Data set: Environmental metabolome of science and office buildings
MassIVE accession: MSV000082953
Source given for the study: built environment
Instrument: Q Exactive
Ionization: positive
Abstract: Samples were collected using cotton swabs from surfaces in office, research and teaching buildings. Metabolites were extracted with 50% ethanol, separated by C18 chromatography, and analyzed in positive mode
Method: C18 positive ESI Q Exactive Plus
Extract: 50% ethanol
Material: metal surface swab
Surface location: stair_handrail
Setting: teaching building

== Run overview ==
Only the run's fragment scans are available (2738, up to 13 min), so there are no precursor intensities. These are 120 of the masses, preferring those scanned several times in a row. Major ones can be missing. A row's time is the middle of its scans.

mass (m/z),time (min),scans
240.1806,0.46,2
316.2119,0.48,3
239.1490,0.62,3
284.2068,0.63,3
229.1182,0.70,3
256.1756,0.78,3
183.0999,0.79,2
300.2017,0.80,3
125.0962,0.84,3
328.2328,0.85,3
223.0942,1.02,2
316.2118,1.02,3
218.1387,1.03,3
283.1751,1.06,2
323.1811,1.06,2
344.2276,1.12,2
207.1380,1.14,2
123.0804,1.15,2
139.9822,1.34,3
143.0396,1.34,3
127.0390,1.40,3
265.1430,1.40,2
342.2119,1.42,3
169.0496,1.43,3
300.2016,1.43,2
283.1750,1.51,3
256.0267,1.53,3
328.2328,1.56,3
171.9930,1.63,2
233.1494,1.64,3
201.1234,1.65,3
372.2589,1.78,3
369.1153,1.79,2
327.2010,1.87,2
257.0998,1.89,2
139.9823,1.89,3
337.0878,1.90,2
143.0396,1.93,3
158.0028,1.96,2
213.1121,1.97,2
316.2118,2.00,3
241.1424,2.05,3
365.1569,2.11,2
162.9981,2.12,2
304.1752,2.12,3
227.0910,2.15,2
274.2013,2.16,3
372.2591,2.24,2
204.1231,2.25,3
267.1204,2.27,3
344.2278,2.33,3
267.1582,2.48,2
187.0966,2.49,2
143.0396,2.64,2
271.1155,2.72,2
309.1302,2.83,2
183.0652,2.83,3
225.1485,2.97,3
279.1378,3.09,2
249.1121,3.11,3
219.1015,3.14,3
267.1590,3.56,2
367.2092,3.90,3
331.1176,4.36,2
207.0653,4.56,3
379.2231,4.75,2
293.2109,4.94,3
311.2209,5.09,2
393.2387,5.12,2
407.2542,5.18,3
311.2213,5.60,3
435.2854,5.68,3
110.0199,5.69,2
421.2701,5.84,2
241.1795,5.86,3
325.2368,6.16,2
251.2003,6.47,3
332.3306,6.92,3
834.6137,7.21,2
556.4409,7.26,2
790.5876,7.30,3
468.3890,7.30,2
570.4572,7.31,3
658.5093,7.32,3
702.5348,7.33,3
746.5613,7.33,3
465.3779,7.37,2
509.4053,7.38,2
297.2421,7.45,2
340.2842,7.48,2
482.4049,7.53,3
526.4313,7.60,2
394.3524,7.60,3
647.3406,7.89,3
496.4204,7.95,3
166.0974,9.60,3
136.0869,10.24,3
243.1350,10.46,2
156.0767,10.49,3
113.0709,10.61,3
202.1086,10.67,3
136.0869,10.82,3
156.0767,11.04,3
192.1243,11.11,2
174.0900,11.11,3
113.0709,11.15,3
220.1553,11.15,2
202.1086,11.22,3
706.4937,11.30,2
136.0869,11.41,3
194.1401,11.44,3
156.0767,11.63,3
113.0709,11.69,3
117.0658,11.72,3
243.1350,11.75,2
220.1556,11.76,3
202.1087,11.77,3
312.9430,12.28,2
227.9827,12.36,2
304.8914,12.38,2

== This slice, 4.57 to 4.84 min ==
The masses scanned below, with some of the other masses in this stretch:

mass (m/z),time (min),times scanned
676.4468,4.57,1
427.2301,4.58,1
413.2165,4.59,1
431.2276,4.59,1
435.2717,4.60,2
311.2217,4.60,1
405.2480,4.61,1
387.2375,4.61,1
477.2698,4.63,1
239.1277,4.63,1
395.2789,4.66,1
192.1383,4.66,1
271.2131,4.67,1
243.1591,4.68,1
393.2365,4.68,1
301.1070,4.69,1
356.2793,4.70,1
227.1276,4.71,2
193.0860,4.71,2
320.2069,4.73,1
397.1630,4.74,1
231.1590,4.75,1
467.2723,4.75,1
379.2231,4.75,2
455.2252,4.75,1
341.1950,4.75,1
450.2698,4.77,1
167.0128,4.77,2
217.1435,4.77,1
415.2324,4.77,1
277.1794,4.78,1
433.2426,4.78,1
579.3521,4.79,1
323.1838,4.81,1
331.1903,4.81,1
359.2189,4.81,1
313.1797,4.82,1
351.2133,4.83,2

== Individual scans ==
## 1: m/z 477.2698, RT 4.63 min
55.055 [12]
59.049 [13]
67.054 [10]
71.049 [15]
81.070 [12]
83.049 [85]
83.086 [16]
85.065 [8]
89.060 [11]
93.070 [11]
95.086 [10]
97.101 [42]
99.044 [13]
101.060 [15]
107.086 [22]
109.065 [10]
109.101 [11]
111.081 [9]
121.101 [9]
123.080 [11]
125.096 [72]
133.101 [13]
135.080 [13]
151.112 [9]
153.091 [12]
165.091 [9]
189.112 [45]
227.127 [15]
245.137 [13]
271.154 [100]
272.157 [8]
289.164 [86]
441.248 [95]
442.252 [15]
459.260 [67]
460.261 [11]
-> C23H41O10+; most likely C23H40O10 as [M+H]+. No structure assigned.
Ranked candidates for C23H40O10 [M+H]+:
- O=C(O)CCCCCCCC(=O)OCC(CO)(CO)COC(=O)CCCCCCCC(=O)O (in silico), p=19%
- something else, p=81%
Fragment ions:
- 55.055 = C4H7+
- 59.049 = C3H7O+
- 67.054 = C5H7+
- 71.049 = C4H7O+
- 81.070 = C6H9+
- 83.049 = C5H7O+
- 83.086 = C6H11+
- 85.065 = C5H9O+
- 89.060 = C4H9O2+
- 93.070 = C7H9+
- 95.086 = C7H11+
- 97.101 = C7H13+
- 99.044 = C5H7O2+
- 101.060 = C5H9O2+
- 107.086 = C8H11+
- 109.065 = C7H9O+
- 109.101 = C8H13+
- 111.081 = C7H11O+
- 121.101 = C9H13+
- 123.080 = C8H11O+
- 125.096 = C8H13O+
- 133.101 = C10H13+
- 135.080 = C9H11O+
- 151.112 = C10H15O+
- 153.091 = C9H13O2+
- 165.091 = C10H13O2+
- 189.112 = C9H17O4+
- 227.127 = C12H19O4+
- 245.137 = C12H21O5+
- 271.154 = C14H23O5+
- 289.164 = C14H25O6+ (loss of C9H16O4)
- 441.248 = C23H37O8+ (loss of 2 H2O)
- 459.260 = C23H39O9+ (loss of H2O)

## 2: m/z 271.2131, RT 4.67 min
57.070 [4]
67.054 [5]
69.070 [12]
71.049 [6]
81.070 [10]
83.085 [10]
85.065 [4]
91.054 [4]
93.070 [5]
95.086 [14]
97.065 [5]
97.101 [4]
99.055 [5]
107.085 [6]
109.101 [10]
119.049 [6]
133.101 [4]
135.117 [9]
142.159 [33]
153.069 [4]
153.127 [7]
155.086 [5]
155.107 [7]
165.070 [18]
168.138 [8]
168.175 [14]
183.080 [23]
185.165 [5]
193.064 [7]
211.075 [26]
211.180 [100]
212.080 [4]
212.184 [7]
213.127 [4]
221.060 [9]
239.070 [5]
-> Low-mass fragments fit 168.175 C11H22N+, 168.138 C10H18NO+, 142.159 C9H20N+, 135.117 C10H15+, 109.101 C8H13+, 107.085 C8H11+, 99.055 C4H7N2O+, 95.086 C7H11+, 83.085 C6H11+, 81.070 C6H9+, 71.049 C4H7O+, 69.070 C5H9+, 67.054 C5H7+.

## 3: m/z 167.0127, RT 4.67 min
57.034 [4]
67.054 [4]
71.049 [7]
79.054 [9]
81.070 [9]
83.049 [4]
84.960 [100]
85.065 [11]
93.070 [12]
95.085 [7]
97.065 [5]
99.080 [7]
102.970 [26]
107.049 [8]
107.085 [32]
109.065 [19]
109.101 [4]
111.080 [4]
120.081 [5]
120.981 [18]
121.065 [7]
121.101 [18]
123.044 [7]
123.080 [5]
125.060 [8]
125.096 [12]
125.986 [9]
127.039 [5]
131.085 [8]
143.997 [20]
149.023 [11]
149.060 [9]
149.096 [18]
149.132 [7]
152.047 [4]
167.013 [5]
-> Probably not a sample metabolite as such: calcium adduct ion, CaC5H7N2O2+.

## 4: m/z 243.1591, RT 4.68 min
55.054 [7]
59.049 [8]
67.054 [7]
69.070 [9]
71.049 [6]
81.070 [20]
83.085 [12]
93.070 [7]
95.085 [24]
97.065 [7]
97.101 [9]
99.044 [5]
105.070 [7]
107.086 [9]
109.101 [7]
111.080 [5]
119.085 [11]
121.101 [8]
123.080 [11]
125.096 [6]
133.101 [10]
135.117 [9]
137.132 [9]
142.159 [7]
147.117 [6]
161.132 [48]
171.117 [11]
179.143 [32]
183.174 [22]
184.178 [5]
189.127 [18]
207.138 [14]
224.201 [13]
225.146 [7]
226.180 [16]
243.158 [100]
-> C13H23O4+; most likely C13H22O4 as [M+H]+. No structure assigned.
Fragment ions:
- 55.054 = C4H7+ (loss of C9H16O4)
- 59.049 = C3H7O+ (loss of C10H16O3)
- 67.054 = C5H7+ (loss of C8H16O4)
- 69.070 = C5H9+ (loss of C8H14O4)
- 71.049 = C4H7O+ (loss of C9H16O3)
- 81.070 = C6H9+ (loss of C7H14O4)
- 83.085 = C6H11+ (loss of C7H12O4)
- 93.070 = C7H9+ (loss of C6H14O4)
- 95.085 = C7H11+ (loss of C6H12O4)
- 97.065 = C6H9O+ (loss of C7H14O3)
- 97.101 = C7H13+ (loss of C6H10O4)
- 99.044 = C5H7O2+ (loss of C8H16O2)
- 105.070 = C8H9+
- 107.086 = C8H11+ (loss of C5H12O4)
- 109.101 = C8H13+ (loss of C5H10O4)
- 111.080 = C7H11O+ (loss of C6H12O3)
- 119.085 = C9H11+
- 121.101 = C9H13+ (loss of C4H10O4)
- 123.080 = C8H11O+ (loss of C5H12O3)
- 125.096 = C8H13O+ (loss of C5H10O3)
- 133.101 = C10H13+
- 135.117 = C10H15+ (loss of C3H8O4)
- 137.132 = C10H17+ (loss of C3H6O4)
- 147.117 = C11H15+
- 161.132 = C12H17+
- 171.117 = C13H15+
- 179.143 = C12H19O+ (loss of CH2O2 + H2O)
- 189.127 = C13H17O+ (loss of 3 H2O)
- 207.138 = C13H19O2+ (loss of 2 H2O)
- 243.158 = precursor

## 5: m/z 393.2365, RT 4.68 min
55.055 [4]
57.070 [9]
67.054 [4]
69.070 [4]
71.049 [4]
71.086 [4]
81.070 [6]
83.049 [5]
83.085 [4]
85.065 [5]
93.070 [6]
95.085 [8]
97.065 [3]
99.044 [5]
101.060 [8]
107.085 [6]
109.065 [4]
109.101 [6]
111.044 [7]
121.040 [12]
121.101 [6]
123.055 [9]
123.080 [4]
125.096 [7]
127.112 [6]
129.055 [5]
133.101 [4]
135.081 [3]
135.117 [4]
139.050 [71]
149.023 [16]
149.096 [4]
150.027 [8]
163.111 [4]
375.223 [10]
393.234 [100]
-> Best ion formula, uncertain: C19H34N2NaO5+. This ion alone may not settle the call.
Fragment ions:
- 55.055 = C4H7+
- 57.070 = C4H9+
- 67.054 = C5H7+
- 69.070 = C5H9+
- 71.049 = C4H7O+
- 71.086 = C5H11+
- 81.070 = C6H9+
- 83.049 = C5H7O+
- 83.085 = C6H11+
- 85.065 = C5H9O+
- 93.070 = C7H9+
- 95.085 = C7H11+
- 97.065 = C6H9O+
- 99.044 = C5H7O2+
- 101.060 = C5H9O2+
- 107.085 = C8H11+
- 109.065 = C7H9O+
- 109.101 = C8H13+
- 111.044 = C6H7O2+
- 121.040 = C6H5N2O+
- 121.101 = C9H13+
- 123.055 = C6H7N2O+
- 123.080 = C8H11O+
- 125.096 = C8H13O+
- 127.112 = C8H15O+
- 129.055 = C6H9O3+
- 133.101 = C10H13+
- 135.081 = C9H11O+
- 135.117 = C10H15+
- 139.050 = C6H7N2O2+
- 149.023 = C8H5O3+
- 149.096 = C10H13O+
- 163.111 = C11H15O+
- 393.234 = precursor

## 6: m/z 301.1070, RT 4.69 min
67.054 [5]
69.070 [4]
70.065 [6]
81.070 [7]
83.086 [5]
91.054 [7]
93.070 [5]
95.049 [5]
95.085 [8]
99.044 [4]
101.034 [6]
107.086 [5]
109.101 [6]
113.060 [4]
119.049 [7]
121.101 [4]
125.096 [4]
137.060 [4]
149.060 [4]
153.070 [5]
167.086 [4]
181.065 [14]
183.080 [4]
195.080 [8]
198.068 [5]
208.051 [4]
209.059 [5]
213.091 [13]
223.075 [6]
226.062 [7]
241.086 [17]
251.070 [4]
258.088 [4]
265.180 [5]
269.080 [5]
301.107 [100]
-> Precursor loses CH4O to 269.080, C2H4O2 to 241.086. Low-mass fragments fit 137.060 C8H9O2+, 121.101 C9H13+, 113.060 C6H9O2+, 107.086 C8H11+, 101.034 C3H5N2O2+, 99.044 C5H7O2+, 95.085 C7H11+, 95.049 C6H7O+, 93.070 C7H9+, 91.054 C7H7+, 83.086 C6H11+, 81.070 C6H9+, 70.065 C4H8N+, 69.070 C5H9+, 67.054 C5H7+. Often a marker: 91.054 (benzyl or tropylium), 70.065 (proline immonium); isomers are possible.

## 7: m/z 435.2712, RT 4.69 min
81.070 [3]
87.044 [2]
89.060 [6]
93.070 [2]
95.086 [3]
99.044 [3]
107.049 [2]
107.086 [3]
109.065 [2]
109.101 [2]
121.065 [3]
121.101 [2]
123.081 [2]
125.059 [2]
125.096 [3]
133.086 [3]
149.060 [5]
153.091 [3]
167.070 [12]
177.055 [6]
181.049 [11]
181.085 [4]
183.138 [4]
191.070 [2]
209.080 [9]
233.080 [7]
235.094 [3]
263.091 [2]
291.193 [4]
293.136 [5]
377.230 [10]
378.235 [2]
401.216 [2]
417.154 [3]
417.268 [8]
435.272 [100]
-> Low-mass fragments fit 153.091 C9H13O2+, 133.086 C6H13O3+, 125.096 C8H13O+, 125.059 C7H9O2+, 123.081 C8H11O+, 121.101 C9H13+, 121.065 C8H9O+, 109.101 C8H13+, 109.065 C7H9O+, 107.086 C8H11+, 107.049 C7H7O+, 99.044 C5H7O2+, 95.086 C7H11+, 93.070 C7H9+, 89.060 C4H9O2+, 87.044 C4H7O2+, 81.070 C6H9+. Often a marker: 133.086 (polyethylene glycol unit), 89.060 (polyethylene glycol unit); isomers are possible. Ranked ion formulas (unconfirmed): C23H40NaO6+, score 0.15.

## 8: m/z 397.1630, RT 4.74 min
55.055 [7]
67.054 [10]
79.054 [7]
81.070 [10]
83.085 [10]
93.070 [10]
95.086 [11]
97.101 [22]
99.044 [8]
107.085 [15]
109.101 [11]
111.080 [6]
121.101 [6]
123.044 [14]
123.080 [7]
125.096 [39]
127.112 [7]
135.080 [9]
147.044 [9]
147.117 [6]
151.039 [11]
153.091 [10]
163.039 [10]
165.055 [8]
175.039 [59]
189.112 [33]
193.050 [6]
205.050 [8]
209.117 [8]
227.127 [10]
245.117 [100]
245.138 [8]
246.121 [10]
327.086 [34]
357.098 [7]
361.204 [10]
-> Low-mass fragments fit 147.117 C11H15+, 135.080 C9H11O+, 127.112 C8H15O+, 125.096 C8H13O+, 123.080 C8H11O+, 123.044 C7H7O2+, 121.101 C9H13+, 111.080 C7H11O+, 109.101 C8H13+, 107.085 C8H11+, 99.044 C5H7O2+, 97.101 C7H13+, 95.086 C7H11+, 93.070 C7H9+, 83.085 C6H11+, 81.070 C6H9+, 79.054 C6H7+, 67.054 C5H7+, 55.055 C4H7+. Ranked ion formulas (unconfirmed): C23H25O6+, score 0.27.

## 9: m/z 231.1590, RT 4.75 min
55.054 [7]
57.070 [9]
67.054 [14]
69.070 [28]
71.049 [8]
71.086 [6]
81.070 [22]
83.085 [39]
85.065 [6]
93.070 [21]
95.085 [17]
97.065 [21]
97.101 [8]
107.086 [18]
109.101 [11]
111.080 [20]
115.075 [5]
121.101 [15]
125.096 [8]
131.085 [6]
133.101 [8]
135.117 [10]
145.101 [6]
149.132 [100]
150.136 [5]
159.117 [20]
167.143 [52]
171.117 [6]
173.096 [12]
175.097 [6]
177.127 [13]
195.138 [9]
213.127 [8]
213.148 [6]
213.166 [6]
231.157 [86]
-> Level 2: Dodecanedioic acid | C12H22O4 | [M+H]+ | O=C(O)CCCCCCCCCCC(=O)O Lipid shorthand: FA 12:1;O2. Chain, branch and double-bond positions are not determined.
Fragment ions:
- 55.054 = C4H7+ (loss of C8H16O4)
- 57.070 = C4H9+ (loss of C8H14O4)
- 67.054 = C5H7+ (loss of C7H16O4)
- 69.070 = C5H9+ (loss of C7H14O4)
- 71.049 = C4H7O+ (loss of C8H16O3)
- 71.086 = C5H11+ (loss of C7H12O4)
- 81.070 = C6H9+ (loss of C6H14O4)
- 83.085 = C6H11+ (loss of C6H12O4)
- 85.065 = C5H9O+ (loss of C7H14O3)
- 93.070 = C7H9+
- 95.085 = C7H11+ (loss of C5H12O4)
- 97.065 = C6H9O+ (loss of C6H14O3)
- 97.101 = C7H13+ (loss of C5H10O4)
- 107.086 = C8H11+
- 109.101 = C8H13+ (loss of C4H10O4)
- 111.080 = C7H11O+ (loss of C5H12O3)
- 115.075 = C6H11O2+ (loss of C6H12O2)
- 121.101 = C9H13+
- 125.096 = C8H13O+ (loss of C4H10O3)
- 131.085 = C10H11+
- 133.101 = C10H13+
- 135.117 = C10H15+
- 149.132 = C11H17+
- 159.117 = C12H15+
- 167.143 = C11H19O+ (loss of CH2O2 + H2O)
- 177.127 = C12H17O+ (loss of 3 H2O)
- 195.138 = C12H19O2+ (loss of 2 H2O)
- 213.148 = C12H21O3+ (loss of H2O)
- 231.157 = precursor

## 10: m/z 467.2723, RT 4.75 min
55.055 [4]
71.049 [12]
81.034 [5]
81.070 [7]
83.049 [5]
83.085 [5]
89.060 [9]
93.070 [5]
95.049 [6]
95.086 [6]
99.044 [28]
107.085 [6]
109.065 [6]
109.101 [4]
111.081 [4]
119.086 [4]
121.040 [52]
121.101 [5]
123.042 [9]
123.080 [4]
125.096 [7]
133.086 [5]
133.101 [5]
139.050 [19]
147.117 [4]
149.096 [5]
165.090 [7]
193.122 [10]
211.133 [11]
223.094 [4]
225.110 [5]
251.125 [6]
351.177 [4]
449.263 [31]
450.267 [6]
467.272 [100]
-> Low-mass fragments fit 149.096 C10H13O+, 147.117 C11H15+, 139.050 C6H7N2O2+, 133.101 C10H13+, 133.086 C6H13O3+, 125.096 C8H13O+, 123.080 C8H11O+, 121.101 C9H13+, 119.086 C9H11+, 111.081 C7H11O+, 109.101 C8H13+, 109.065 C7H9O+, 107.085 C8H11+, 99.044 C5H7O2+, 95.086 C7H11+, 95.049 C6H7O+, 93.070 C7H9+, 89.060 C4H9O2+, 83.085 C6H11+, 83.049 C5H7O+, 81.070 C6H9+, 81.034 C5H5O+, 71.049 C4H7O+, 55.055 C4H7+. Often a marker: 89.060 (polyethylene glycol unit); isomers are possible. Ranked ion formulas (unconfirmed): C22H40N2NaO7+, score 0.29.

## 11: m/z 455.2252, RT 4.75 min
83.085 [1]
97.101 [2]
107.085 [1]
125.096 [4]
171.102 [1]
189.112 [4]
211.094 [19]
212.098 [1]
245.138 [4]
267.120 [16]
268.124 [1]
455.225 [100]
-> Best ion formula, uncertain: C21H36NaO9+.
Fragment ions:
- 83.085 = C6H11+
- 97.101 = C7H13+
- 125.096 = C8H13O+
- 171.102 = C9H15O3+
- 189.112 = C9H17O4+
- 211.094 = C9H16NaO4+
- 245.138 = C12H21O5+
- 267.120 = C12H20NaO5+ (loss of C9H16O4)
- 455.225 = precursor

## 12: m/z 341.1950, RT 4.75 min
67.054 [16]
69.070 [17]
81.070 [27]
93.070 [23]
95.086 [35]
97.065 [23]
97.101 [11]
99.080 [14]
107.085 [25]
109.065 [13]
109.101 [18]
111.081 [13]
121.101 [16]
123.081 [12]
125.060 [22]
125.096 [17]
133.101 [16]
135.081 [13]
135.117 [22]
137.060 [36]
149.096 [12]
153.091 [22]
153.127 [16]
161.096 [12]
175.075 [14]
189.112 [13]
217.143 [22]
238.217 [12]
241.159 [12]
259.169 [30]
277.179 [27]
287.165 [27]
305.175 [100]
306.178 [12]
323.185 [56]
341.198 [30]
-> Ion formula C18H29O6+; adduct and structure open. A better scan would help confirm this.
Fragment ions:
- 67.054 = C5H7+
- 69.070 = C5H9+
- 81.070 = C6H9+
- 93.070 = C7H9+
- 95.086 = C7H11+
- 97.065 = C6H9O+
- 97.101 = C7H13+
- 99.080 = C6H11O+
- 107.085 = C8H11+
- 109.065 = C7H9O+
- 109.101 = C8H13+
- 111.081 = C7H11O+
- 121.101 = C9H13+
- 123.081 = C8H11O+
- 125.060 = C7H9O2+
- 125.096 = C8H13O+
- 133.101 = C10H13+
- 135.081 = C9H11O+
- 135.117 = C10H15+
- 137.060 = C8H9O2+
- 149.096 = C10H13O+ (loss of C8H16O5)
- 153.091 = C9H13O2+ (loss of C9H16O4)
- 153.127 = C10H17O+ (loss of C8H12O5)
- 161.096 = C11H13O+ (loss of C7H16O5)
- 175.075 = C11H11O2+
- 189.112 = C9H17O4+ (loss of C9H12O2)
- 217.143 = C11H21O4+ (loss of C7H8O2)
- 241.159 = C17H21O+
- 259.169 = C17H23O2+
- 277.179 = C17H25O3+ (loss of CH2O2 + H2O)
- 287.165 = C18H23O3+ (loss of 3 H2O)
- 305.175 = C18H25O4+ (loss of 2 H2O)
- 323.185 = C18H27O5+ (loss of H2O)
- 341.198 = precursor

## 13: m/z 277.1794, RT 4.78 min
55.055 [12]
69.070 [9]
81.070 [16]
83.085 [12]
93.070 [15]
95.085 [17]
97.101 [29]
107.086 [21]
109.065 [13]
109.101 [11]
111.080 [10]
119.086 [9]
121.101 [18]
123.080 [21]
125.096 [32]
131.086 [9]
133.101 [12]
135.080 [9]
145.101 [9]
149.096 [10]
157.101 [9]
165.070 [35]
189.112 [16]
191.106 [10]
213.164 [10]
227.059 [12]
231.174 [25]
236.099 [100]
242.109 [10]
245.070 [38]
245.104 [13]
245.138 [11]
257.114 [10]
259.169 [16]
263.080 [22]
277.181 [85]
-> Ion formula C17H25O3+; adduct and structure open.
Ranked candidates for C17H24O3 [M+H]+:
- 13-Keto-8(14)-Podocarpen-18-oic acid, CC1(C(=O)O)CCCC2(C)C3CCC(=O)C=C3CCC12, p=44%
- something else, p=56%
Fragment ions:
- 55.055 = C4H7+
- 69.070 = C5H9+
- 81.070 = C6H9+ (loss of C11H16O3)
- 83.085 = C6H11+ (loss of C11H14O3)
- 93.070 = C7H9+ (loss of C10H16O3)
- 95.085 = C7H11+ (loss of C10H14O3)
- 97.101 = C7H13+ (loss of C10H12O3)
- 107.086 = C8H11+ (loss of C9H14O3)
- 109.065 = C7H9O+ (loss of C10H16O2)
- 109.101 = C8H13+ (loss of C9H12O3)
- 111.080 = C7H11O+ (loss of C10H14O2)
- 119.086 = C9H11+ (loss of C8H14O3)
- 121.101 = C9H13+ (loss of C8H12O3)
- 123.080 = C8H11O+ (loss of C9H14O2)
- 125.096 = C8H13O+ (loss of C9H12O2)
- 131.086 = C10H11+ (loss of C7H14O3)
- 133.101 = C10H13+ (loss of C7H12O3)
- 135.080 = C9H11O+ (loss of C8H14O2)
- 145.101 = C11H13+ (loss of C6H12O3)
- 149.096 = C10H13O+ (loss of C7H12O2)
- 157.101 = C12H13+ (loss of C5H12O3)
- 191.106 = C12H15O2+ (loss of C5H10O)
- 213.164 = C16H21+ (loss of CH2O2 + H2O)
- 231.174 = C16H23O+ (loss of CH2O2)
- 259.169 = C17H23O2+ (loss of H2O)
- 277.181 = precursor

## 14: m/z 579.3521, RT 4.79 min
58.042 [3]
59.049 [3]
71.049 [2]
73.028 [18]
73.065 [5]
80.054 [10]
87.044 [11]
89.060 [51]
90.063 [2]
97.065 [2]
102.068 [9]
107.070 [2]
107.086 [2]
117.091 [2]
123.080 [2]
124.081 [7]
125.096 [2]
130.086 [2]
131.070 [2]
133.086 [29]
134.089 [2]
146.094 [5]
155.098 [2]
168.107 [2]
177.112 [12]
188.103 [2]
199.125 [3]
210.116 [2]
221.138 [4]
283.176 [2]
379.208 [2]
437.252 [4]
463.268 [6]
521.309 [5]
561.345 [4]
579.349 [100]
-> Ranked ion formulas (unconfirmed): C32H51O9+, score 0.90. If C32H51O9+: fragment formulas: 521.309 C29H45O8+, 463.268 C26H39O7+, 437.252 C24H37O7+, 131.070 C6H11O3+, 125.096 C8H13O+, 117.091 C6H13O2+, 87.044 C4H7O2+, 73.065 C4H9O+, 73.028 C3H5O2+, 59.049 C3H7O+.

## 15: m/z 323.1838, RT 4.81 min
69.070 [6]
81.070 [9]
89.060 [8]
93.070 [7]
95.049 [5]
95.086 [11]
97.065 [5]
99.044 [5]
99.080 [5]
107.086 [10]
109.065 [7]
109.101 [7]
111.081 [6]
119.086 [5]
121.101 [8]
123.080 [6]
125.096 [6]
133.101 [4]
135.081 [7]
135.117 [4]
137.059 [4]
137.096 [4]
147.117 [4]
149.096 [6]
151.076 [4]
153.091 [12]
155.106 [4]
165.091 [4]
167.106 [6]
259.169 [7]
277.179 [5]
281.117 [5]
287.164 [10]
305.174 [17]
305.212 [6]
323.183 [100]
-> Precursor loses H2O to 305.174, 2 H2O to 287.164, CH2O2 to 277.179. Ranked ion formulas (unconfirmed): C18H27O5+, score 0.90. If C18H27O5+: assigned product ions: 305.174 C18H25O4+, 287.164 C18H23O3+, 277.179 C17H25O3+, 259.169 C17H23O2+, 167.106 C10H15O2+, 165.091 C10H13O2+, 155.106 C9H15O2+, 153.091 C9H13O2+, 151.076 C9H11O2+, 149.096 C10H13O+, 147.117 C11H15+, 137.096 C9H13O+, 137.059 C8H9O2+, 135.117 C10H15+, 135.081 C9H11O+, 133.101 C10H13+, 125.096 C8H13O+, 123.080 C8H11O+, 121.101 C9H13+, 119.086 C9H11+, 111.081 C7H11O+, 109.101 C8H13+, 109.065 C7H9O+, 107.086 C8H11+, 99.080 C6H11O+, 99.044 C5H7O2+, 97.065 C6H9O+, 95.086 C7H11+, 95.049 C6H7O+, 93.070 C7H9+, 81.070 C6H9+, 69.070 C5H9+. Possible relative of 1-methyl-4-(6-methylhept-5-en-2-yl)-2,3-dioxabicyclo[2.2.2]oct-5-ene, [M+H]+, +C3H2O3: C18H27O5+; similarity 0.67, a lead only.

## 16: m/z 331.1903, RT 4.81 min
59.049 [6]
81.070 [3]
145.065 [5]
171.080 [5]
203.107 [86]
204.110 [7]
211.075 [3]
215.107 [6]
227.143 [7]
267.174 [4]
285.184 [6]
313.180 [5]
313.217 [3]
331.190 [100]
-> Tentatively 15-Hydroxy-7-oxodehydroabietic acid, CC(C)(O)c1ccc2c(c1)C(=O)CC1C(C)(C(=O)O)CCCC21C or a related isomer (C20H26O4, [M+H]+).
Ranked candidates for C20H26O4 [M+H]+:
- 15-Hydroxy-7-oxodehydroabietic acid, CC(C)(O)c1ccc2c(c1)C(=O)CC1C(C)(C(=O)O)CCCC21C, p=40%
- something else, p=60%
Fragment ions:
- 59.049 = C3H7O+
- 145.065 = C10H9O+ (loss of C10H18O3)
- 171.080 = C12H11O+ (loss of C8H16O3)
- 203.107 = C13H15O2+ (loss of C7H12O2)
- 215.107 = C14H15O2+ (loss of C6H12O2)
- 227.143 = C16H19O+ (loss of C4H8O3)
- 267.174 = C19H23O+ (loss of CH2O2 + H2O)
- 285.184 = C19H25O2+ (loss of CH2O2)
- 313.180 = C20H25O3+ (loss of H2O)
- 331.190 = precursor

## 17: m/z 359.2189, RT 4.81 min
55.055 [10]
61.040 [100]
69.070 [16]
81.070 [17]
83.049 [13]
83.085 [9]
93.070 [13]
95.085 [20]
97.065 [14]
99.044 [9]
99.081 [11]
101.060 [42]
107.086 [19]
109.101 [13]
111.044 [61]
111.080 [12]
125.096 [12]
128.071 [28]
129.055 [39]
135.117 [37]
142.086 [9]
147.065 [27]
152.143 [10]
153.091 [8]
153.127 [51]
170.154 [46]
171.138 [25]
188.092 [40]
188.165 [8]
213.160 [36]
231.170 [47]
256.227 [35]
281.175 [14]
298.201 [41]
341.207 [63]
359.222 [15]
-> Low-mass fragments fit 171.138 C10H19O2+, 170.154 C10H20NO+, 153.127 C10H17O+, 152.143 C10H18N+, 147.065 C6H11O4+, 142.086 C7H12NO2+, 135.117 C10H15+, 129.055 C6H9O3+, 128.071 C6H10NO2+, 125.096 C8H13O+, 111.080 C7H11O+, 111.044 C6H7O2+, 109.101 C8H13+, 107.086 C8H11+, 101.060 C5H9O2+, 99.081 C6H11O+, 99.044 C5H7O2+, 97.065 C6H9O+, 95.085 C7H11+, 93.070 C7H9+, 83.085 C6H11+, 83.049 C5H7O+, 81.070 C6H9+, 69.070 C5H9+, 55.055 C4H7+.

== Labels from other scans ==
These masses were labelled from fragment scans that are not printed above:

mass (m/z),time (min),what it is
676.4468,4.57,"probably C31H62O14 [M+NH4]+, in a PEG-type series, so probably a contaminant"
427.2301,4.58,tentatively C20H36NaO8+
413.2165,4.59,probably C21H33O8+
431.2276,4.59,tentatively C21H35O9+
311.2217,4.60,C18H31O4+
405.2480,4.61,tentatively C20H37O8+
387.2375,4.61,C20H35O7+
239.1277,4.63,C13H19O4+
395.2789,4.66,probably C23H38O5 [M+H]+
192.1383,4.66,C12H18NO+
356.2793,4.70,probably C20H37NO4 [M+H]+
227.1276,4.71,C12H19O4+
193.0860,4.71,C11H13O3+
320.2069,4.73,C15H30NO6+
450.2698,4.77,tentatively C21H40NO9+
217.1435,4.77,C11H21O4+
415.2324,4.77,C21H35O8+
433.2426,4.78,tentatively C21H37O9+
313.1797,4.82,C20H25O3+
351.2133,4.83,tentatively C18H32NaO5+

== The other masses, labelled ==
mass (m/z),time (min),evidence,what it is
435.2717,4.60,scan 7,unlabelled
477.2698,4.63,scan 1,probably C23H40O10 [M+H]+
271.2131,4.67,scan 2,unlabelled
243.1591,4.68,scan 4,probably C13H22O4 [M+H]+
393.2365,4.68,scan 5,tentatively C19H34N2NaO5+
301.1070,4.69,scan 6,unlabelled
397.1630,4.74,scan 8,unlabelled
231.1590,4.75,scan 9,"putatively Dodecanedioic acid or an isomer, C12H22O4 [M+H]+"
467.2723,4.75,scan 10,unlabelled
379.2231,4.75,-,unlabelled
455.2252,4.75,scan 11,tentatively C21H36NaO9+
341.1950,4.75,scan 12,probably C18H29O6+
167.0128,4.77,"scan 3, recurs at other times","probably a calcium adduct ion (perhaps background, or a peak's tail)"
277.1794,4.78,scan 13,C17H25O3+
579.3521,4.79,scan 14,unlabelled
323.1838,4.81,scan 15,unlabelled
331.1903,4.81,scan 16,"tentatively 15-Hydroxy-7-oxodehydroabietic acid or an isomer, C20H26O4 [M+H]+"
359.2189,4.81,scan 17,unlabelled